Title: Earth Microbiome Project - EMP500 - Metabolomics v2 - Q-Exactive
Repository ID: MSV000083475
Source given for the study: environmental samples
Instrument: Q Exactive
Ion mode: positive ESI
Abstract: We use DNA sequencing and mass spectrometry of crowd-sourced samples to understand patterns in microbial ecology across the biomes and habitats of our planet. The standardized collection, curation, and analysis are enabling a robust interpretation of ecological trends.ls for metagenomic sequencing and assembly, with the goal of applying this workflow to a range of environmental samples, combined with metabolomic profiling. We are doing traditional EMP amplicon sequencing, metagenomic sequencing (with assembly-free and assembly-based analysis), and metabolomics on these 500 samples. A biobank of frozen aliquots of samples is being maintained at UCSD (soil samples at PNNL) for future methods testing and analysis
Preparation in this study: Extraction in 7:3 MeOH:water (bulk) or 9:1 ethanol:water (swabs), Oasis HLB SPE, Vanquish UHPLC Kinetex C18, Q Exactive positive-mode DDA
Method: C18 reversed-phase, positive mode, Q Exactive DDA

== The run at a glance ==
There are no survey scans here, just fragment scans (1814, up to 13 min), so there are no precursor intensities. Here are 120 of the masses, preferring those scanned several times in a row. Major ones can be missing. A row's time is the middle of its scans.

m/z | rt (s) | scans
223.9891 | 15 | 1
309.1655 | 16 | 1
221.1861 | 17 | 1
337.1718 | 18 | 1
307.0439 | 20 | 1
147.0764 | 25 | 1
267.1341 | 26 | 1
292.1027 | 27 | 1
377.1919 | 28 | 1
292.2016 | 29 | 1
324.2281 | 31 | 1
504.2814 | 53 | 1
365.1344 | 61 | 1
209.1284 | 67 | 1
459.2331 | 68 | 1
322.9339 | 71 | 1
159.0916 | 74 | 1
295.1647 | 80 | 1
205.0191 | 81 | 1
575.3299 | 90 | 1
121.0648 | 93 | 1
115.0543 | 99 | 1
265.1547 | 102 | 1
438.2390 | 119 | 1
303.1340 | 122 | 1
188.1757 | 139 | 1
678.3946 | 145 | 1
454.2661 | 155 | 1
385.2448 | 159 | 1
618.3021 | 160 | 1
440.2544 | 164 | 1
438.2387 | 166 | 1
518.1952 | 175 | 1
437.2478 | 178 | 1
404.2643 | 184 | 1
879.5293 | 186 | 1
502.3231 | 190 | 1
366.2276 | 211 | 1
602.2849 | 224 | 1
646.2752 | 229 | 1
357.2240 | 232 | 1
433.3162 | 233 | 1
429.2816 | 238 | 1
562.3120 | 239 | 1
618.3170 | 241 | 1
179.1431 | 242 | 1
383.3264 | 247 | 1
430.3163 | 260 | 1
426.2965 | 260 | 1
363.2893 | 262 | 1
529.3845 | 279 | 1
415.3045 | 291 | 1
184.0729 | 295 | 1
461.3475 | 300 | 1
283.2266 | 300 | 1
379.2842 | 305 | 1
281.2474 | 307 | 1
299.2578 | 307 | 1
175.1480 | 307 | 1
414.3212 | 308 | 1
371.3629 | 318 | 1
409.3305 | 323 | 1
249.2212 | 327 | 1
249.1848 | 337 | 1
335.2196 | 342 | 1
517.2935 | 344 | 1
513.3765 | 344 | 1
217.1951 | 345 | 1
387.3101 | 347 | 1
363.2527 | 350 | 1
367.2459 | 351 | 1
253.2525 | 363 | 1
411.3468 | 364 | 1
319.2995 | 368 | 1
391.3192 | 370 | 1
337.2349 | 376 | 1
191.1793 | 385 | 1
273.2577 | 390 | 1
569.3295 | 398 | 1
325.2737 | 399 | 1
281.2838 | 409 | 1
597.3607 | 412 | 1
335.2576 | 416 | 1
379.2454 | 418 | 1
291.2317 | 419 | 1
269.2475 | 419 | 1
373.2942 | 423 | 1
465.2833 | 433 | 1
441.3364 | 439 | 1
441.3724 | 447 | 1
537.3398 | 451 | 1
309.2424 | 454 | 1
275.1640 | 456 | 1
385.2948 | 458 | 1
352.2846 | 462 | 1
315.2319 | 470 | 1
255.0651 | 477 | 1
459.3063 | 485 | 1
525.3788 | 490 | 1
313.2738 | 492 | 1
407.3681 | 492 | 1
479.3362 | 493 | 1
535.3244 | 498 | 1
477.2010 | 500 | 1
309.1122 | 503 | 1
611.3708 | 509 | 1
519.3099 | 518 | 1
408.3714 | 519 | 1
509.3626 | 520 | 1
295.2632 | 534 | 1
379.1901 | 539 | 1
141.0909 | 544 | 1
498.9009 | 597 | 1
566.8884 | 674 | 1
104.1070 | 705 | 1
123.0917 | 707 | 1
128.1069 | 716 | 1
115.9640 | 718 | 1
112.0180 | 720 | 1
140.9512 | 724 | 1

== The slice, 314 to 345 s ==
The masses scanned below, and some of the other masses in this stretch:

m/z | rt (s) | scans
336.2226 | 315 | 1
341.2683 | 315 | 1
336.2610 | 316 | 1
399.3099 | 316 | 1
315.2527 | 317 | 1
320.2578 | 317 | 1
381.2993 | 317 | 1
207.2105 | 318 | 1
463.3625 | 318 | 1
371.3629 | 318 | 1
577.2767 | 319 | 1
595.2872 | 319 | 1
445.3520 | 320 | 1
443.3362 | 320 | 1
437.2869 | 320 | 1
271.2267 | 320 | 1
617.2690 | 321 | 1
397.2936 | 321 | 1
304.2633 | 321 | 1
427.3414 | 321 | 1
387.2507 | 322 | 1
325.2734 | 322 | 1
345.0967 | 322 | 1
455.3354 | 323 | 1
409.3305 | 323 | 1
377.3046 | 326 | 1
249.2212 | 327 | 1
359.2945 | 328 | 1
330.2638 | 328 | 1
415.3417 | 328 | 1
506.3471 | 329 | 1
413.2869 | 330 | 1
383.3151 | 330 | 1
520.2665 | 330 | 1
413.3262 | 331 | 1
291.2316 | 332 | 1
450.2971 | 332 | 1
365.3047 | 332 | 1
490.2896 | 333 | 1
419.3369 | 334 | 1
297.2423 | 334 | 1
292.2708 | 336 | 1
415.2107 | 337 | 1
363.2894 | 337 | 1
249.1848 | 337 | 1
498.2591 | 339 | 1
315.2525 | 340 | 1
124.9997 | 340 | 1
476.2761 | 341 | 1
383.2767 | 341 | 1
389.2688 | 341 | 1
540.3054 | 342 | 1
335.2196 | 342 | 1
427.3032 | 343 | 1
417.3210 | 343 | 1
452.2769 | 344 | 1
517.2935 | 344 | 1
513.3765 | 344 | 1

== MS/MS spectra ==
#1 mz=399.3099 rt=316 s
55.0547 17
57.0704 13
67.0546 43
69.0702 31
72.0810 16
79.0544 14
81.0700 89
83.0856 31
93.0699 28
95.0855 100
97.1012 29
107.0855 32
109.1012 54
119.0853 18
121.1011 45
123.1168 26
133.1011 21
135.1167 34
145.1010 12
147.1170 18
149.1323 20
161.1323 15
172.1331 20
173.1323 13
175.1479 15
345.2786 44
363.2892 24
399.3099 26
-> Tentative composition C23H43O5+. This ion alone may not settle the call.
Assigned peaks: 399.3099: precursor; 363.2892: C23H39O3+; 345.2786: C23H37O2+; 175.1479: C13H19+; 173.1323: C13H17+; 161.1323: C12H17+; 149.1323: C11H17+; 147.1170: C11H15+; 145.1010: C11H13+; 133.1011: C10H13+; 123.1168: C9H15+; 119.0853: C9H11+; 109.1012: C8H13+; 107.0855: C8H11+; 97.1012: C7H13+; 95.0855: C7H11+; 93.0699: C7H9+; 83.0856: C6H11+; 81.0700: C6H9+; 79.0544: C6H7+; 69.0702: C5H9+; 67.0546: C5H7+; 57.0704: C4H9+; 55.0547: C4H7+

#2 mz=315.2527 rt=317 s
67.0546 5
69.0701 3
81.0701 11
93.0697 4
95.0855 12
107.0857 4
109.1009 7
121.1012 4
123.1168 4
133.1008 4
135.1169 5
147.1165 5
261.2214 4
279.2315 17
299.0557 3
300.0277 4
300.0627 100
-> C18H35O4+; most likely C18H34O4 as [M+H]+. No structure assigned.

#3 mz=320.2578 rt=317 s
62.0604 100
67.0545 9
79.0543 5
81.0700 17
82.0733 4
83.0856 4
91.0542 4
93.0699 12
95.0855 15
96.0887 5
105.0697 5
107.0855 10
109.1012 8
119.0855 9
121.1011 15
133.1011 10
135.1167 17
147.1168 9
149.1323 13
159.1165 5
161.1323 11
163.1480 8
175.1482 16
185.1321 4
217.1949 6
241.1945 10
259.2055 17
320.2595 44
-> N-acylethanolamine; NAE 18:4; C20H33NO2; [M+H]+.
Assigned peaks: 320.2595: precursor; 259.2055: C18H27O+; 241.1945: C18H25+; 217.1949: C16H25+; 175.1482: C13H19+; 163.1480: C12H19+; 161.1323: C12H17+; 159.1165: C12H15+; 149.1323: C11H17+; 147.1168: C11H15+; 133.1011: C10H13+; 119.0855: C9H11+; 109.1012: C8H13+; 107.0855: C8H11+; 105.0697: C8H9+; 95.0855: C7H11+; 93.0699: C7H9+; 91.0542: C7H7+; 81.0700: C6H9+; 79.0543: C6H7+; 67.0545: C5H7+; 62.0604: C2H8NO+

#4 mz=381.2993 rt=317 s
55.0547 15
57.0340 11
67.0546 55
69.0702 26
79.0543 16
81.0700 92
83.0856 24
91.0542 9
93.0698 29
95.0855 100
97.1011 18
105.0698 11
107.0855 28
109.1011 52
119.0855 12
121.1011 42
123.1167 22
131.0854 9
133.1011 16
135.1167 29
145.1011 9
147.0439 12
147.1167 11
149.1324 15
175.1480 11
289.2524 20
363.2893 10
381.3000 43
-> C23H41O4+; most likely C23H40O4 as [M+H]+. No structure assigned. Class: Glycerolipids.
Assigned peaks: 381.3000: precursor; 363.2893: C23H39O3+; 289.2524: C20H33O+; 175.1480: C13H19+; 149.1324: C11H17+; 147.1167: C11H15+; 147.0439: C9H7O2+; 145.1011: C11H13+; 133.1011: C10H13+; 131.0854: C10H11+; 123.1167: C9H15+; 119.0855: C9H11+; 109.1011: C8H13+; 107.0855: C8H11+; 105.0698: C8H9+; 97.1011: C7H13+; 95.0855: C7H11+; 93.0698: C7H9+; 91.0542: C7H7+; 83.0856: C6H11+; 81.0700: C6H9+; 79.0543: C6H7+; 69.0702: C5H9+; 67.0546: C5H7+; 57.0340: C3H5O+; 55.0547: C4H7+

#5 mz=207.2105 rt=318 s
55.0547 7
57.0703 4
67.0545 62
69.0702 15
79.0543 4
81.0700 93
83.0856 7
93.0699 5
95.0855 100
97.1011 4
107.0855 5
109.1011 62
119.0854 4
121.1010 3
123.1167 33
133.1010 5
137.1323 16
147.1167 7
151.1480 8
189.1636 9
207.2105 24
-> Ion formula C15H27+; adduct and structure open.
Assigned peaks: 207.2105: precursor; 151.1480: C11H19+; 137.1323: C10H17+; 123.1167: C9H15+; 109.1011: C8H13+; 107.0855: C8H11+; 97.1011: C7H13+; 95.0855: C7H11+; 93.0699: C7H9+; 83.0856: C6H11+; 81.0700: C6H9+; 79.0543: C6H7+; 69.0702: C5H9+; 67.0545: C5H7+; 57.0703: C4H9+; 55.0547: C4H7+

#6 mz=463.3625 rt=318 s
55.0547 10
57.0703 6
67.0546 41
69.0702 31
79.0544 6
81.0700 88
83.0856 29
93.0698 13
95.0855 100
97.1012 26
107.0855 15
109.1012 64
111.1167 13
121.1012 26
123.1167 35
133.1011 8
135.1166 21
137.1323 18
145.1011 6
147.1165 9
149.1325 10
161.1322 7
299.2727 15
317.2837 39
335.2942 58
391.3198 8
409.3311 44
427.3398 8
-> A weak lead: MG 22:0;O3, C25H50O7, [M+H]+.
Assigned peaks: 409.3311: C25H45O4+; 391.3198: C25H43O3+; 335.2942: C22H39O2+; 317.2837: C22H37O+; 299.2727: C22H35+; 161.1322: C12H17+; 149.1325: C11H17+; 147.1165: C11H15+; 145.1011: C11H13+; 137.1323: C10H17+; 133.1011: C10H13+; 123.1167: C9H15+; 111.1167: C8H15+; 109.1012: C8H13+; 107.0855: C8H11+; 97.1012: C7H13+; 95.0855: C7H11+; 93.0698: C7H9+; 83.0856: C6H11+; 81.0700: C6H9+; 79.0544: C6H7+; 69.0702: C5H9+; 67.0546: C5H7+; 57.0703: C4H9+; 55.0547: C4H7+

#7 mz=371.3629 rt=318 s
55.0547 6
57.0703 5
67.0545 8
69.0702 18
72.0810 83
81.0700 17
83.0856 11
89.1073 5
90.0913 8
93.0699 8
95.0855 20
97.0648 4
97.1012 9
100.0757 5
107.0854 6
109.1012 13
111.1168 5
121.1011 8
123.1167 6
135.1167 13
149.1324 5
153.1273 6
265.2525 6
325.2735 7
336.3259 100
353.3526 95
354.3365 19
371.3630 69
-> C22H47N2O2+; most likely C22H46N2O2 as [M+H]+. No structure assigned. Class: Fatty Acyls.
Assigned peaks: 371.3630: precursor; 354.3365: C22H44NO2+; 353.3526: C22H45N2O+; 336.3259: C22H42NO+; 153.1273: C10H17O+; 149.1324: C11H17+; 123.1167: C9H15+; 111.1168: C8H15+; 109.1012: C8H13+; 107.0854: C8H11+; 100.0757: C5H10NO+; 97.1012: C7H13+; 95.0855: C7H11+; 93.0699: C7H9+; 90.0913: C4H12NO+; 89.1073: C4H13N2+; 83.0856: C6H11+; 81.0700: C6H9+; 72.0810: C4H10N+; 69.0702: C5H9+; 67.0545: C5H7+; 57.0703: C4H9+; 55.0547: C4H7+
Structure candidates for C22H46N2O2 [M+H]+, most likely first: CCCCCCC(O)CCCCCCCCCCC(=O)NCCCCN (in silico) (12%); CCCCCCCCC(O)CCCCCCCCC(=O)NCCCCN (in silico) (4%); CCCCCCCCCC(O)CCCCCCCC(=O)NCCCCN (in silico) (3%); something else (81%)

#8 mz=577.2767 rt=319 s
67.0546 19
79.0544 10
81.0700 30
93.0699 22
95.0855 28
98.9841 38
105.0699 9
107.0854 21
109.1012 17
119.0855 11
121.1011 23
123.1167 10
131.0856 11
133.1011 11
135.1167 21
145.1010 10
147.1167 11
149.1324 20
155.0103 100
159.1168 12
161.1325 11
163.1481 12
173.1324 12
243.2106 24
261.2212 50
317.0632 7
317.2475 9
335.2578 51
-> Tentative composition C27H46O11P+.
Assigned peaks: 335.2578: C21H35O3+; 317.2475: C21H33O2+; 317.0632: C9H18O10P+; 261.2212: C18H29O+; 243.2106: C18H27+; 173.1324: C13H17+; 163.1481: C12H19+; 161.1325: C12H17+; 159.1168: C12H15+; 155.0103: C3H8O5P+; 149.1324: C11H17+; 147.1167: C11H15+; 145.1010: C11H13+; 133.1011: C10H13+; 131.0856: C10H11+; 123.1167: C9H15+; 119.0855: C9H11+; 109.1012: C8H13+; 107.0854: C8H11+; 105.0699: C8H9+; 98.9841: H4O4P+; 95.0855: C7H11+; 93.0699: C7H9+; 81.0700: C6H9+; 79.0544: C6H7+; 67.0546: C5H7+

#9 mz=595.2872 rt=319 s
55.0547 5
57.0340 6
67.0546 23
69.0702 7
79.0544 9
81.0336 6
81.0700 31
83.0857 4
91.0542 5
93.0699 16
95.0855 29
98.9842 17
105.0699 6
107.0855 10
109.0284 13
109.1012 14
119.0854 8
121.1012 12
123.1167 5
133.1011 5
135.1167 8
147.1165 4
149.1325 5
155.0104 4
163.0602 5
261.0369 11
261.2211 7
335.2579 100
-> Likely the lipid LPI 18:3 (C27H47O12P, [M+H]+).
Assigned peaks: 335.2579: C21H35O3+; 261.2211: C18H29O+; 261.0369: C6H14O9P+; 163.0602: C6H11O5+; 149.1325: C11H17+; 133.1011: C10H13+; 123.1167: C9H15+; 119.0854: C9H11+; 109.1012: C8H13+; 109.0284: C6H5O2+; 107.0855: C8H11+; 105.0699: C8H9+; 98.9842: H4O4P+; 95.0855: C7H11+; 93.0699: C7H9+; 91.0542: C7H7+; 81.0700: C6H9+; 81.0336: C5H5O+; 79.0544: C6H7+; 69.0702: C5H9+; 67.0546: C5H7+; 57.0340: C3H5O+; 55.0547: C4H7+

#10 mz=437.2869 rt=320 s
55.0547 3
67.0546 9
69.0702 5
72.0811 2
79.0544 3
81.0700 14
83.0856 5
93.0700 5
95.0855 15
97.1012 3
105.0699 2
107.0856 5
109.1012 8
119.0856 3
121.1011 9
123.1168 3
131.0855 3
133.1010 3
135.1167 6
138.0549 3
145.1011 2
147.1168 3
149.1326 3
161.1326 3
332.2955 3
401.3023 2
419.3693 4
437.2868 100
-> Tentative composition C23H42NaO6+. This ion alone may not settle the call.
Assigned peaks: 437.2868: precursor; 161.1326: C12H17+; 149.1326: C11H17+; 147.1168: C11H15+; 145.1011: C11H13+; 133.1010: C10H13+; 131.0855: C10H11+; 123.1168: C9H15+; 119.0856: C9H11+; 109.1012: C8H13+; 107.0856: C8H11+; 105.0699: C8H9+; 97.1012: C7H13+; 95.0855: C7H11+; 93.0700: C7H9+; 83.0856: C6H11+; 81.0700: C6H9+; 79.0544: C6H7+; 69.0702: C5H9+; 67.0546: C5H7+; 55.0547: C4H7+

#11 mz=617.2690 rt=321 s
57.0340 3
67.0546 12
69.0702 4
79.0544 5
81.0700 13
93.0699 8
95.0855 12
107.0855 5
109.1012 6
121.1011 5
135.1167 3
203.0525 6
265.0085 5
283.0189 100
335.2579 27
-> Appears at about the same time as scan 9, and the two masses fit one molecule, C27H47O12P, as [M+H]+ there and [M+Na]+ here. A weak lead: LPI 18:3, C27H47O12P, [M+Na]+.
Assigned peaks: 335.2579: C21H35O3+; 283.0189: C6H13NaO9P+; 265.0085: C6H11NaO8P+; 203.0525: C6H12NaO6+; 109.1012: C8H13+; 107.0855: C8H11+; 95.0855: C7H11+; 93.0699: C7H9+; 81.0700: C6H9+; 79.0544: C6H7+; 69.0702: C5H9+; 67.0546: C5H7+

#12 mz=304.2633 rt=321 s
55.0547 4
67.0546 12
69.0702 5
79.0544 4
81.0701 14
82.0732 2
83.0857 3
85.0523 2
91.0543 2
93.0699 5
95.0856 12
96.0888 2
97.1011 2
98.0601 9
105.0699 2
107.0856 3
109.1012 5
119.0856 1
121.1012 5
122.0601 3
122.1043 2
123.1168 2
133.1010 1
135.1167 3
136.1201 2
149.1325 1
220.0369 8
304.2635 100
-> Tentative composition C20H34NO+.
Assigned peaks: 304.2635: precursor; 149.1325: C11H17+; 133.1010: C10H13+; 123.1168: C9H15+; 122.0601: C7H8NO+; 119.0856: C9H11+; 109.1012: C8H13+; 107.0856: C8H11+; 105.0699: C8H9+; 98.0601: C5H8NO+; 97.1011: C7H13+; 95.0856: C7H11+; 93.0699: C7H9+; 91.0543: C7H7+; 83.0857: C6H11+; 81.0701: C6H9+; 79.0544: C6H7+; 69.0702: C5H9+; 67.0546: C5H7+; 55.0547: C4H7+
Structure candidates for C20H33NO [M+H]+, most likely first: CCC=CCC=CCC=CCCCCCCCC1=NCCO1 (in silico) (12%); something else (88%)

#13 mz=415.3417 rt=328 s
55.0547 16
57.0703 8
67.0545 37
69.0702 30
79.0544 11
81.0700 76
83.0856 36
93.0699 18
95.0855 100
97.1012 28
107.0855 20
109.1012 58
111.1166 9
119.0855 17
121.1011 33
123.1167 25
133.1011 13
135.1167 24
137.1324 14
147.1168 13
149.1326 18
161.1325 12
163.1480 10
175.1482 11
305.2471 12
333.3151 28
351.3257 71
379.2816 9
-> A weak lead: MG 21:1;O, C24H46O5, [M+H]+.
Assigned peaks: 351.3257: C23H43O2+; 333.3151: C23H41O+; 175.1482: C13H19+; 163.1480: C12H19+; 161.1325: C12H17+; 149.1326: C11H17+; 147.1168: C11H15+; 137.1324: C10H17+; 133.1011: C10H13+; 123.1167: C9H15+; 119.0855: C9H11+; 111.1166: C8H15+; 109.1012: C8H13+; 107.0855: C8H11+; 97.1012: C7H13+; 95.0855: C7H11+; 93.0699: C7H9+; 83.0856: C6H11+; 81.0700: C6H9+; 79.0544: C6H7+; 69.0702: C5H9+; 67.0545: C5H7+; 57.0703: C4H9+; 55.0547: C4H7+

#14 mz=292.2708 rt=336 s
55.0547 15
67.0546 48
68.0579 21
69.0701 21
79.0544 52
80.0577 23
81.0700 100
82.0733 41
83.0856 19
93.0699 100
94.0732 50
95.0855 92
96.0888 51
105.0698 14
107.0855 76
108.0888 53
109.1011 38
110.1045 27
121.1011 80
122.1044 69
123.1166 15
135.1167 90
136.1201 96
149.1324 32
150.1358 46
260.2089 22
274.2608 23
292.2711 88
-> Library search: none. Formula: undetermined. Precursor loses H2O to 274.2608. Low-mass fragments fit 83.0856 C6H11+, 81.0700 C6H9+, 79.0544 C6H7+, 69.0701 C5H9+, 67.0546 C5H7+, 55.0547 C4H7+.

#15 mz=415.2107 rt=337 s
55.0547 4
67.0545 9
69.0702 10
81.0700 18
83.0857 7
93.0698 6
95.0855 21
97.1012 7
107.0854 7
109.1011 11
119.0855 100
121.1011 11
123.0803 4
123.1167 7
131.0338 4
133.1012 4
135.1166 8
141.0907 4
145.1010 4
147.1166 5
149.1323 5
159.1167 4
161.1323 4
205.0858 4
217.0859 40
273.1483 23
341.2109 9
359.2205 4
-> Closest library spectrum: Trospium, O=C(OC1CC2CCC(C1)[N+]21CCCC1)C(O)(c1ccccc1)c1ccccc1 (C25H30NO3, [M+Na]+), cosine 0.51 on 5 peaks; too weak to name it. Ranked ion formulas (unconfirmed): C24H31O6+, score 0.52. Assuming C24H31O6+: assigned product ions: 341.2109 C22H29O3+, 273.1483 C17H21O3+, 217.0859 C13H13O3+, 205.0858 C12H13O3+, 161.1323 C12H17+, 149.1323 C11H17+, 147.1166 C11H15+, 131.0338 C5H7O4+, 123.1167 C9H15+, 119.0855 C9H11+, 109.1011 C8H13+, 107.0854 C8H11+, 97.1012 C7H13+, 95.0855 C7H11+, 93.0698 C7H9+, 83.0857 C6H11+, 81.0700 C6H9+, 69.0702 C5H9+, 67.0545 C5H7+.

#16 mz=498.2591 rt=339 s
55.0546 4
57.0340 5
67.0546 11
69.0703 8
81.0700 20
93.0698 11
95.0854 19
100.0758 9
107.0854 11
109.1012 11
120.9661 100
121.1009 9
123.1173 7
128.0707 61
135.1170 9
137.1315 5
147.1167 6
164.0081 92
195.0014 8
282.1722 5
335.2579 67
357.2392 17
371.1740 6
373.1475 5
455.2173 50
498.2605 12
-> Ion formula C23H42NNaO7P+; adduct and structure open.
Assigned peaks: 498.2605: precursor; 455.2173: C21H37NaO7P+; 357.2392: C21H34NaO3+; 335.2579: C21H35O3+; 164.0081: C2H8NNaO4P+; 147.1167: C11H15+; 137.1315: C10H17+; 128.0707: C6H10NO2+; 123.1173: C9H15+; 109.1012: C8H13+; 107.0854: C8H11+; 100.0758: C5H10NO+; 95.0854: C7H11+; 93.0698: C7H9+; 81.0700: C6H9+; 69.0703: C5H9+; 67.0546: C5H7+; 57.0340: C3H5O+

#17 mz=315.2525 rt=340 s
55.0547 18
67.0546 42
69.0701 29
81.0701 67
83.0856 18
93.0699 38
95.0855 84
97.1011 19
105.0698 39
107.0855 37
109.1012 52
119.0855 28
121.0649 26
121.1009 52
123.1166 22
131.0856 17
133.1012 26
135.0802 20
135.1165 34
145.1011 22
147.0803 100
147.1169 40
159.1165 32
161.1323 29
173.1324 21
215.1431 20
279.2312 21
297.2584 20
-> C18H35O4+; most likely C18H34O4 as [M+H]+. No structure assigned. A better scan would help confirm this.
Assigned peaks: 279.2312: C18H31O2+; 173.1324: C13H17+; 161.1323: C12H17+; 159.1165: C12H15+; 147.1169: C11H15+; 147.0803: C10H11O+; 145.1011: C11H13+; 135.0802: C9H11O+; 133.1012: C10H13+; 131.0856: C10H11+; 123.1166: C9H15+; 121.0649: C8H9O+; 119.0855: C9H11+; 109.1012: C8H13+; 107.0855: C8H11+; 105.0698: C8H9+; 97.1011: C7H13+; 95.0855: C7H11+; 93.0699: C7H9+; 83.0856: C6H11+; 81.0701: C6H9+; 69.0701: C5H9+; 67.0546: C5H7+; 55.0547: C4H7+

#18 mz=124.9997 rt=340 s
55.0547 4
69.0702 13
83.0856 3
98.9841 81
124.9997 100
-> Likely inorganic or metal-containing ion.

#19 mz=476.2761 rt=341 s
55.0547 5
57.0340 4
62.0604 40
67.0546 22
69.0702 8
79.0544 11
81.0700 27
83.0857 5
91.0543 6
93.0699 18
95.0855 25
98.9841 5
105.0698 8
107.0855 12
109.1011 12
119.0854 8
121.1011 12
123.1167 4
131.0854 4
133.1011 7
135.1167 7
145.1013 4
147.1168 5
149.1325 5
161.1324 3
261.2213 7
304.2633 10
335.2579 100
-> lysophosphatidylethanolamine; LPE 18:3; C23H42NO7P; [M+H]+.
Assigned peaks: 335.2579: C21H35O3+; 304.2633: C20H34NO+; 261.2213: C18H29O+; 149.1325: C11H17+; 147.1168: C11H15+; 133.1011: C10H13+; 131.0854: C10H11+; 123.1167: C9H15+; 119.0854: C9H11+; 109.1011: C8H13+; 107.0855: C8H11+; 105.0698: C8H9+; 98.9841: H4O4P+; 95.0855: C7H11+; 93.0699: C7H9+; 91.0543: C7H7+; 83.0857: C6H11+; 81.0700: C6H9+; 79.0544: C6H7+; 69.0702: C5H9+; 67.0546: C5H7+; 62.0604: C2H8NO+; 57.0340: C3H5O+; 55.0547: C4H7+

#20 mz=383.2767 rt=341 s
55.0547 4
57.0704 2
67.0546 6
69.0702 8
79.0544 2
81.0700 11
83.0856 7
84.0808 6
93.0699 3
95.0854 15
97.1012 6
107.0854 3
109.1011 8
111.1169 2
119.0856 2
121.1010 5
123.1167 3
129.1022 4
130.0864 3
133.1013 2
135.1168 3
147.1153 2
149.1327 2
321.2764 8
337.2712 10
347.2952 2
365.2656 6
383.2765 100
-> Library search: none. Ranked ion formulas (unconfirmed): C18H35N6O3+, score 0.88. Top candidate: [M+H]+ of C18H34N6O3. Assuming C18H35N6O3+: fragment formulas: 365.2656 C18H33N6O2+, 337.2712 C17H33N6O+, 321.2764 C17H33N6+, 149.1327 C11H17+, 133.1013 C10H13+, 130.0864 C6H12NO2+, 129.1022 C6H13N2O+, 123.1167 C9H15+, 119.0856 C9H11+, 111.1169 C8H15+, 109.1011 C8H13+, 107.0854 C8H11+, 97.1012 C7H13+, 95.0854 C7H11+, 93.0699 C7H9+, 84.0808 C5H10N+, 83.0856 C6H11+, 81.0700 C6H9+, 79.0544 C6H7+, 69.0702 C5H9+, 67.0546 C5H7+, 57.0704 C4H9+, 55.0547 C4H7+. Precursor loses H2O to 365.2656, CH2O2 to 337.2712.

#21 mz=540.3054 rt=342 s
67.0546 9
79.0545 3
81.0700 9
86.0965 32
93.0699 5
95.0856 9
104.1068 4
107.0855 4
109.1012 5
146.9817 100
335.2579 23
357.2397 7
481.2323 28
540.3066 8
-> A weak lead: LPC 18:3, C26H48NO7P, [M+Na]+.
Assigned peaks: 540.3066: precursor; 481.2323: C23H39NaO7P+; 335.2579: C21H35O3+; 146.9817: C2H5NaO4P+; 109.1012: C8H13+; 107.0855: C8H11+; 104.1068: C5H14NO+; 95.0856: C7H11+; 93.0699: C7H9+; 86.0965: C5H12N+; 81.0700: C6H9+; 67.0546: C5H7+

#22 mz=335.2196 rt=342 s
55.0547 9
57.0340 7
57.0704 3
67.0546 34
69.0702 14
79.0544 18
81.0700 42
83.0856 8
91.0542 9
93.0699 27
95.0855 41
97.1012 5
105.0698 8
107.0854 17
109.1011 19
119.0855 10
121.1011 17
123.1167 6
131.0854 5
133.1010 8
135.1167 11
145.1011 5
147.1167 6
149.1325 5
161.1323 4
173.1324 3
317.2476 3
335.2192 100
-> C18H32NaO4+; most likely C18H32O4 as [M+Na]+. No structure assigned.
Assigned peaks: 335.2192: precursor; 173.1324: C13H17+; 161.1323: C12H17+; 149.1325: C11H17+; 147.1167: C11H15+; 145.1011: C11H13+; 133.1010: C10H13+; 131.0854: C10H11+; 123.1167: C9H15+; 119.0855: C9H11+; 109.1011: C8H13+; 107.0854: C8H11+; 105.0698: C8H9+; 97.1012: C7H13+; 95.0855: C7H11+; 93.0699: C7H9+; 91.0542: C7H7+; 83.0856: C6H11+; 81.0700: C6H9+; 79.0544: C6H7+; 69.0702: C5H9+; 67.0546: C5H7+; 57.0704: C4H9+; 57.0340: C3H5O+; 55.0547: C4H7+

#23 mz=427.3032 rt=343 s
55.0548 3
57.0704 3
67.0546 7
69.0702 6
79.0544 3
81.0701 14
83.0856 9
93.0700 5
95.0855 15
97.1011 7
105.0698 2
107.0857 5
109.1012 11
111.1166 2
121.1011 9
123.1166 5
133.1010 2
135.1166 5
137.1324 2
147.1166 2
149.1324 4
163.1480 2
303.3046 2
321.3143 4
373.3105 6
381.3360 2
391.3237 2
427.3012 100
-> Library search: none. Ranked ion formulas (unconfirmed): C22H44NaO6+, score 0.09. Low-mass fragments fit 163.1480 C12H19+, 149.1324 C11H17+, 147.1166 C11H15+, 137.1324 C10H17+, 133.1010 C10H13+, 123.1166 C9H15+, 111.1166 C8H15+, 109.1012 C8H13+, 107.0857 C8H11+, 105.0698 C8H9+, 97.1011 C7H13+, 95.0855 C7H11+, 93.0700 C7H9+, 83.0856 C6H11+, 81.0701 C6H9+, 79.0544 C6H7+, 69.0702 C5H9+, 67.0546 C5H7+, 57.0704 C4H9+.

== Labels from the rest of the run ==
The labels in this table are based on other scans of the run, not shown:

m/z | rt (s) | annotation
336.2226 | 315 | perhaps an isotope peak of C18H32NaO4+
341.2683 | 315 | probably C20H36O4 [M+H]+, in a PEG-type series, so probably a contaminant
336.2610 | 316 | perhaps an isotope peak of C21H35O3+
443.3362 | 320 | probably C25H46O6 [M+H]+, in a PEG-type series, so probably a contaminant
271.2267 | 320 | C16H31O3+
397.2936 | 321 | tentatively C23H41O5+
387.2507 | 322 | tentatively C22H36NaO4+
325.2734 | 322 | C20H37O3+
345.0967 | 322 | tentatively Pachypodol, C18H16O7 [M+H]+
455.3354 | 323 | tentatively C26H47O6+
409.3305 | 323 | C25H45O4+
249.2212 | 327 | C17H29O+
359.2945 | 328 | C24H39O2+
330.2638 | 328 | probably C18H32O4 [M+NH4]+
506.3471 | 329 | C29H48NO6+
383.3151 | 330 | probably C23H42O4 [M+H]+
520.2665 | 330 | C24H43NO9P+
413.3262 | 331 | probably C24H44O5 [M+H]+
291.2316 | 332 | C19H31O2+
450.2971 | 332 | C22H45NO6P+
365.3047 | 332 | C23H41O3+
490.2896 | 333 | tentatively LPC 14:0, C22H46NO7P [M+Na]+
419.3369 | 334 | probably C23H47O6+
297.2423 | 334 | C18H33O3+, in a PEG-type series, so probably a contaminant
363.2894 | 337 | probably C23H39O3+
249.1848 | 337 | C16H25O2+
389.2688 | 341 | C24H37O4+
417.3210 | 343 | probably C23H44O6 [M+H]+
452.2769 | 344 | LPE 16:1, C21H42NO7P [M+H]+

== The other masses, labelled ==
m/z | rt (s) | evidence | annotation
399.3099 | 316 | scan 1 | tentatively C23H43O5+, in a PEG-type series, so probably a contaminant
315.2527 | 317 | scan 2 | probably C18H34O4 [M+H]+
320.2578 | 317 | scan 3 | NAE 18:4, C20H33NO2 [M+H]+
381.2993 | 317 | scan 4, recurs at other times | probably C23H40O4 [M+H]+ (perhaps background, or a peak's tail)
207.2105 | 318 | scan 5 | C15H27+
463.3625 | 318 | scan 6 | tentatively MG 22:0;O3, C25H50O7 [M+H]+
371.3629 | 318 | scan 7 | probably C22H46N2O2 [M+H]+
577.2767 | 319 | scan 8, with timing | probably [M+H-H2O]+ of the molecule that gives 595.2872 (likely LPI 18:3)
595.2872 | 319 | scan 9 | likely LPI 18:3, C27H47O12P [M+H]+
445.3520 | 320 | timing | probably [M+H-H2O]+ of the molecule that gives 463.3625 (tentatively MG 22:0;O3)
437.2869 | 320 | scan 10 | tentatively C23H42NaO6+
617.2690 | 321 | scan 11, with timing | probably [M+Na]+ of the molecule that gives 595.2872 (likely LPI 18:3)
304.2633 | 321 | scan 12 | tentatively C20H34NO+
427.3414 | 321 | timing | probably [M+H-2H2O]+ of the molecule that gives 463.3625 (tentatively MG 22:0;O3)
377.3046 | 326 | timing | probably [M+H-2H2O]+ of the molecule that gives 413.3262 (C24H44O5)
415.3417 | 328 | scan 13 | tentatively MG 21:1;O, C24H46O5 [M+H]+
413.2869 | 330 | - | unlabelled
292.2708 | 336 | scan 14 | unlabelled
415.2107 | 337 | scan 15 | unlabelled
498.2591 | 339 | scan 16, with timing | probably [M+Na]+ of the molecule that gives 476.2761 (LPE 18:3)
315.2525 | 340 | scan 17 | probably C18H34O4 [M+H]+
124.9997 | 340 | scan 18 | probably an inorganic or metal-containing ion
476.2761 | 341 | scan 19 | LPE 18:3, C23H42NO7P [M+H]+
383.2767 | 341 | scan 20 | unlabelled
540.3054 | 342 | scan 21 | tentatively LPC 18:3, C26H48NO7P [M+Na]+
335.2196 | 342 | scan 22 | probably C18H32O4 [M+Na]+
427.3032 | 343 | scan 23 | unlabelled
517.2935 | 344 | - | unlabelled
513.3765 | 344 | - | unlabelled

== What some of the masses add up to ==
- At 318 s, 3 masses probably come from one molecule, tentatively MG 22:0;O3 (C25H50O7): 463.3625 [M+H]+, 445.3520 [M+H-H2O]+ and 427.3414 [M+H-2H2O]+.
- At 319 s, 3 masses probably come from one molecule, likely LPI 18:3 (C27H47O12P): 595.2872 [M+H]+, 617.2690 [M+Na]+ and 577.2767 [M+H-H2O]+.
- At 331 s, 2 masses probably come from one molecule, C24H44O5: 413.3262 [M+H]+ and 377.3046 [M+H-2H2O]+.
- At 341 s, 2 masses probably come from one molecule, LPE 18:3 (C23H42NO7P): 476.2761 [M+H]+ and 498.2591 [M+Na]+.